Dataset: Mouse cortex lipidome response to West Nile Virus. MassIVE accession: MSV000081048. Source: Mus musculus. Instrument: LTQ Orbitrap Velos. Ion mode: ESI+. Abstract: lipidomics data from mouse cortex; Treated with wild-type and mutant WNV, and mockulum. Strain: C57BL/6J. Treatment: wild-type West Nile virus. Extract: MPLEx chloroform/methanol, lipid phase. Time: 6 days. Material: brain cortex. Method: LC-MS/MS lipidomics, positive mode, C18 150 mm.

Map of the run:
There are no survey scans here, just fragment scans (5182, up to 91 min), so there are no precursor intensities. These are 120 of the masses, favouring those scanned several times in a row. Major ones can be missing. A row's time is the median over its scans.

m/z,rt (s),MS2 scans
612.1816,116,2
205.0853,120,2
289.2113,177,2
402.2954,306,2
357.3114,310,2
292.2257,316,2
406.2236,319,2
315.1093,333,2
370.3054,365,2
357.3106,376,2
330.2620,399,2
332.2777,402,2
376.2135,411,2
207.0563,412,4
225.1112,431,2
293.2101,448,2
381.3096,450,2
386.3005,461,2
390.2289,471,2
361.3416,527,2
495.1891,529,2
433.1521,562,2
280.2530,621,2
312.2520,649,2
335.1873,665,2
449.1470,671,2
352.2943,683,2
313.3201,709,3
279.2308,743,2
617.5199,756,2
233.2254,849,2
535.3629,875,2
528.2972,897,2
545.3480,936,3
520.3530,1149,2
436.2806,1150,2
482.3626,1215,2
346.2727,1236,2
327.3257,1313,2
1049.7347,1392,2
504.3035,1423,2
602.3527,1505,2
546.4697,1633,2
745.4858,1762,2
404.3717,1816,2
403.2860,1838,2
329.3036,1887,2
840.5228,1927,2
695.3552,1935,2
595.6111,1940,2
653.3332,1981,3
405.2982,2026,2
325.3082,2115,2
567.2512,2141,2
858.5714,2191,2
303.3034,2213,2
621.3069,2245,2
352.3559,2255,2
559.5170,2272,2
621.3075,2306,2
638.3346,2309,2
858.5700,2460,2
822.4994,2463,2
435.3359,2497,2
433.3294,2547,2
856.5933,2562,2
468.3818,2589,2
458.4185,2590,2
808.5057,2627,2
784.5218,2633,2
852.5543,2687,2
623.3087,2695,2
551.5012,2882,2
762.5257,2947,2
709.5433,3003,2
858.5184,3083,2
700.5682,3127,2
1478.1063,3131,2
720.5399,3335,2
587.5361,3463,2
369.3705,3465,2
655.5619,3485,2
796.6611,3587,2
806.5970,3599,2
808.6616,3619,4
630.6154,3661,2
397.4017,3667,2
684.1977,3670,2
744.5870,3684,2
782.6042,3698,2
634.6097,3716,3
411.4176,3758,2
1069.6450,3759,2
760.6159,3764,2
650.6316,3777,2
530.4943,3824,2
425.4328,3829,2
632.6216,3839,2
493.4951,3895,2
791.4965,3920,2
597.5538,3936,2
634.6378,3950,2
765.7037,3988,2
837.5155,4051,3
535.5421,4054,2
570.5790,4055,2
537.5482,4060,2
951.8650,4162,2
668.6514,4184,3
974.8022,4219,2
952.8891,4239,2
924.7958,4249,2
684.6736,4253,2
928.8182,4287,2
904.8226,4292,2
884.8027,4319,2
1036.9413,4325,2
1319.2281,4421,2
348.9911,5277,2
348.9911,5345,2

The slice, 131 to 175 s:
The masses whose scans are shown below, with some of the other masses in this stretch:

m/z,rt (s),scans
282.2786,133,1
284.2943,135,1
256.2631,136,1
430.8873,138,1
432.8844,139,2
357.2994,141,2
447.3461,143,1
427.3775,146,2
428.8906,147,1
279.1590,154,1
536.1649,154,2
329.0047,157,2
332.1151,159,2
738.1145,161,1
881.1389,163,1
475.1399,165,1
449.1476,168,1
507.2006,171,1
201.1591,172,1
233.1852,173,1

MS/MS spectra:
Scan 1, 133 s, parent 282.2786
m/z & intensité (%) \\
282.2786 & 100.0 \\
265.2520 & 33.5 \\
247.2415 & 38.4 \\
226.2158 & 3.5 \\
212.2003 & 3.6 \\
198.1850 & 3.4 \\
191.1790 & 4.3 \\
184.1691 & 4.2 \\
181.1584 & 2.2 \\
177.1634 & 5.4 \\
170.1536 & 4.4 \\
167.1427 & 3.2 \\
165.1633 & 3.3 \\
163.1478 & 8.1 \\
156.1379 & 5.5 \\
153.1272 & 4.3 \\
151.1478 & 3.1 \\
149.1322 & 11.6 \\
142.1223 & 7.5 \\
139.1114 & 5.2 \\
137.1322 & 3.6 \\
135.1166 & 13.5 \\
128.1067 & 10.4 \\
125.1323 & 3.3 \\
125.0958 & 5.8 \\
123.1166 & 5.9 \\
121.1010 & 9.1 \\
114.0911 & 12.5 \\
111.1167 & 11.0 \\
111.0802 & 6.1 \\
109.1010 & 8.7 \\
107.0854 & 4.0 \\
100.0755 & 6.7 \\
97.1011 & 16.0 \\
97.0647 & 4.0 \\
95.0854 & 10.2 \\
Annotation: A weak lead: FA 18:1 amide, C18H35NO, [M+H]+. Confidence 0.53.
Fragment ions:
  95.0854 C7H11+
  97.0647 C6H9O+
  97.1011 C7H13+
  100.0755 C5H10NO+
  107.0854 C8H11+
  109.1010 C8H13+
  111.0802 C7H11O+
  111.1167 C8H15+
  114.0911 C6H12NO+
  121.1010 C9H13+
  123.1166 C9H15+
  125.0958 C8H13O+
  125.1323 C9H17+
  128.1067 C7H14NO+
  135.1166 C10H15+
  137.1322 C10H17+
  139.1114 C9H15O+
  142.1223 C8H16NO+
  149.1322 C11H17+
  151.1478 C11H19+
  153.1272 C10H17O+
  156.1379 C9H18NO+
  165.1633 C12H21+
  167.1427 C11H19O+
  170.1536 C10H20NO+
  181.1584 C12H21O+
  184.1691 C11H22NO+
  198.1850 C12H24NO+
  212.2003 C13H26NO+
  226.2158 C14H28NO+
  247.2415 C18H31+
  265.2520 C18H33O+
  282.2786 C18H36NO+ precursor

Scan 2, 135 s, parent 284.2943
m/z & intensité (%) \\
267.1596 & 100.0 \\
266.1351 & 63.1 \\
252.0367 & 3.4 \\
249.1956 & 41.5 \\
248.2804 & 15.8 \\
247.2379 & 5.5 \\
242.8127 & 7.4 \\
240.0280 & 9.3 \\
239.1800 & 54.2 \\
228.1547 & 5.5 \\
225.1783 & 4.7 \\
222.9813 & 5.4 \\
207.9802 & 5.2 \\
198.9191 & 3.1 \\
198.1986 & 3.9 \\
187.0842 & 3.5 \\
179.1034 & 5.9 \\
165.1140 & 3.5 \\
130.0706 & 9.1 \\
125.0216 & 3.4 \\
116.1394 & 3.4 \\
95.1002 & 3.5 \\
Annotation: The ion is C18H38NO+. This scan alone may not settle the call.

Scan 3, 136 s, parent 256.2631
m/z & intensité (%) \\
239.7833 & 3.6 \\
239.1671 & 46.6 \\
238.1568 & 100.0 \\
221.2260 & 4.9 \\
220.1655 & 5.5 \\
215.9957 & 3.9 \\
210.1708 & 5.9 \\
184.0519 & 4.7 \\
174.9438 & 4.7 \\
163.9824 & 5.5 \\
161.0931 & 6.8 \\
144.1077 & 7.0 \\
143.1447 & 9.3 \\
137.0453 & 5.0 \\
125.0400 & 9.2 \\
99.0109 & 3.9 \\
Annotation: Tentative composition C16H34NO+. This scan alone may not settle the call.

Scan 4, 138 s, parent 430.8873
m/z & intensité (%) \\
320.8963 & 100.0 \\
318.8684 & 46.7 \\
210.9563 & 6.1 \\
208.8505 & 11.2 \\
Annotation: Likely inorganic or metal-containing ion. This scan alone may not settle the call. Confidence 0.77.

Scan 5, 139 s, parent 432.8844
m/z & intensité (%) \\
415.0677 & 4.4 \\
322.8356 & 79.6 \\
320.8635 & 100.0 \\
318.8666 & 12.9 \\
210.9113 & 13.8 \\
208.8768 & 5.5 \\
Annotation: Likely inorganic or metal-containing ion. This scan alone may not settle the call. Confidence 0.78.

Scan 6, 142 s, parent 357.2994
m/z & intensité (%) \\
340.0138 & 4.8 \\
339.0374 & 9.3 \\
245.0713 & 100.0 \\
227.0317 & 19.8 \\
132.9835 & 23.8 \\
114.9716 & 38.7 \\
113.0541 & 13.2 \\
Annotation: The ion is C21H41O4+. This scan alone may not settle the call. Some main peaks are unassigned, so the spectrum may be mixed.

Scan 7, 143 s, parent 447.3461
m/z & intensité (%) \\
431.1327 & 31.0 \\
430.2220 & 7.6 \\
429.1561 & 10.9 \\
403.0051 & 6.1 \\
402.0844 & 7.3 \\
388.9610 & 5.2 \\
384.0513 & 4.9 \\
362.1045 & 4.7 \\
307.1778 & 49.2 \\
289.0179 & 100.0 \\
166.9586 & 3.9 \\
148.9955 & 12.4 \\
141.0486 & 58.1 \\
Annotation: Tentative composition C28H47O4+. This scan alone may not settle the call. Some main peaks are unassigned, so the spectrum may be mixed.

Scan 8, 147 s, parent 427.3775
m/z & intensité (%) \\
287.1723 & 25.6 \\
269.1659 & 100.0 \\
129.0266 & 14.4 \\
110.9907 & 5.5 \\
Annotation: Tentative composition C26H51O4+. This scan alone may not settle the call. Some main peaks are unassigned, so the spectrum may be mixed.

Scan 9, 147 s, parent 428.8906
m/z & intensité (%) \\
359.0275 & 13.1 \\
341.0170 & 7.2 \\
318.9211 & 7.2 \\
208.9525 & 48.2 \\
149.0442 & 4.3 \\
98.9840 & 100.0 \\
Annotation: Likely Tris(1,3-dichloro-2-propyl) phosphate, O=P(OC(CCl)CCl)(OC(CCl)CCl)OC(CCl)CCl or a close isomer (C9H15Cl6O4P, [M+H]+). Confidence 0.77.
Structure candidates for C9H15Cl6O4P [M+H]+, most likely first:
  40% Tris(1,3-dichloro-2-propyl) phosphate, O=P(OC(CCl)CCl)(OC(CCl)CCl)OC(CCl)CCl
  60% not listed
Fragment ions:
  208.9525 C3H8Cl2O4P+

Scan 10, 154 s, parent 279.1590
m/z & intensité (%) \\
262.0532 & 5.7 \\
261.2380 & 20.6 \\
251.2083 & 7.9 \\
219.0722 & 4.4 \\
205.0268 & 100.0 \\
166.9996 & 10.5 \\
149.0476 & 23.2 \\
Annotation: Tentative composition C16H23O4+. This scan alone may not settle the call. Some main peaks are unassigned, so the spectrum may be mixed.

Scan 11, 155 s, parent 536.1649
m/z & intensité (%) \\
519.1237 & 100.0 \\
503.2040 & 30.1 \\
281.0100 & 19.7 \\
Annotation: Likely siloxane background ion. This scan alone may not settle the call. Confidence 0.93.

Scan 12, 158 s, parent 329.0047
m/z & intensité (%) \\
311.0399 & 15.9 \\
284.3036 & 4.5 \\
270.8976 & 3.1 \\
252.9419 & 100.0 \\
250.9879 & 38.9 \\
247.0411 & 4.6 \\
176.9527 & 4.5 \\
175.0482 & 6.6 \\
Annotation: Likely inorganic or metal-containing ion. This scan alone may not settle the call. Confidence 0.67.

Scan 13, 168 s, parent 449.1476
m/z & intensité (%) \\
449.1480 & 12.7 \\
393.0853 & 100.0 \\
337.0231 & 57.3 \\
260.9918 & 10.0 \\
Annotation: Tentative composition C19H31O8P2+. This scan alone may not settle the call. Confidence 0.71.
Structure candidates for C19H30O8P2 [M+H]+, most likely first:
  32% CC(C)(C)c1ccc(OP2(=O)OCC3(COP(=O)(O)OC3)CO2)c(C(C)(C)C)c1
  68% not listed
Fragment ions:
  260.9918 C5H11O8P2+
  337.0231 C11H15O8P2+
  393.0853 C15H23O8P2+
  449.1480 C19H31O8P2+ precursor

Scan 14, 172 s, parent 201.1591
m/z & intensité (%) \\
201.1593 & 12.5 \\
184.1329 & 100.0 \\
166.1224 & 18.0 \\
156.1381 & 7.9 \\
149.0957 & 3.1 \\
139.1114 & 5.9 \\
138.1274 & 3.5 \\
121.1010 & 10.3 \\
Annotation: [M+H]+ of C10H20N2O2; a weak lead is decanediamide, NC(=O)CCCCCCCCC(N)=O or something close to it. Confidence 0.50.
Structure candidates for C10H20N2O2 [M+H]+, most likely first:
  38% decanediamide, NC(=O)CCCCCCCCC(N)=O
  3% 2-methylnonanediamide, CC(CCCCCCC(N)=O)C(N)=O
  59% not listed
Fragment ions:
  121.1010 C9H13+
  139.1114 C9H15O+
  156.1381 C9H18NO+
  166.1224 C10H16NO+
  184.1329 C10H18NO2+
  201.1593 C10H21N2O2+ precursor

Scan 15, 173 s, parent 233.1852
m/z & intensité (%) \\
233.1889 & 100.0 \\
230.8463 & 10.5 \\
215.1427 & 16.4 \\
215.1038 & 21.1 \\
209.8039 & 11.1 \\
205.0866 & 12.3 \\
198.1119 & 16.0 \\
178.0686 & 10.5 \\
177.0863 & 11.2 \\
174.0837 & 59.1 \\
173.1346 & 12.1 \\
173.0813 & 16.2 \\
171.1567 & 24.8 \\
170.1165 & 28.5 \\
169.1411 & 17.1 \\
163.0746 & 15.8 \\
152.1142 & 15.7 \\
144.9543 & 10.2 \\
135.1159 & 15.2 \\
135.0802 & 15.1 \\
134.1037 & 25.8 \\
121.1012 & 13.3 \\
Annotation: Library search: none. Formula: undetermined.

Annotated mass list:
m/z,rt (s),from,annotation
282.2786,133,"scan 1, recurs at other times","tentatively FA 18:1 amide, C18H35NO [M+H]+, usually a lab contaminant (perhaps background, or a peak's tail)"
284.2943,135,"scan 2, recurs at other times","probably C18H38NO+ (perhaps background, or a peak's tail)"
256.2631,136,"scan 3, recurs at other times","tentatively C16H34NO+ (perhaps background, or a peak's tail)"
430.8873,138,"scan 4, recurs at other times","probably an inorganic or metal-containing ion (perhaps background, or a peak's tail)"
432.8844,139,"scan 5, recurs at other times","probably an inorganic or metal-containing ion (perhaps background, or a peak's tail)"
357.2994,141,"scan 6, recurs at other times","probably C21H41O4+ (the spectrum may be mixed) (perhaps background, or a peak's tail)"
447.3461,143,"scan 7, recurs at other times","tentatively C28H47O4+ (the spectrum may be mixed) (perhaps background, or a peak's tail)"
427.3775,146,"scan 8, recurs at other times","tentatively C26H51O4+ (the spectrum may be mixed) (perhaps background, or a peak's tail)"
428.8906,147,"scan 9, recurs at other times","likely Tris(1,3-dichloro-2-propyl) phosphate or an isomer, C9H15Cl6O4P [M+H]+, usually a lab contaminant (perhaps background, or a peak's tail)"
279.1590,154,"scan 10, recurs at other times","tentatively C16H23O4+ (the spectrum may be mixed) (perhaps background, or a peak's tail)"
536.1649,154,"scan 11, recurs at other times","probably a siloxane background ion (perhaps background, or a peak's tail)"
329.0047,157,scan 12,probably an inorganic or metal-containing ion
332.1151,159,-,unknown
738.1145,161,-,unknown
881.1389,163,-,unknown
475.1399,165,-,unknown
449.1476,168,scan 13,tentatively C19H31O8P2+
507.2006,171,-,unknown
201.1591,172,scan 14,"tentatively decanediamide or an isomer, C10H20N2O2 [M+H]+"
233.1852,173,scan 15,unknown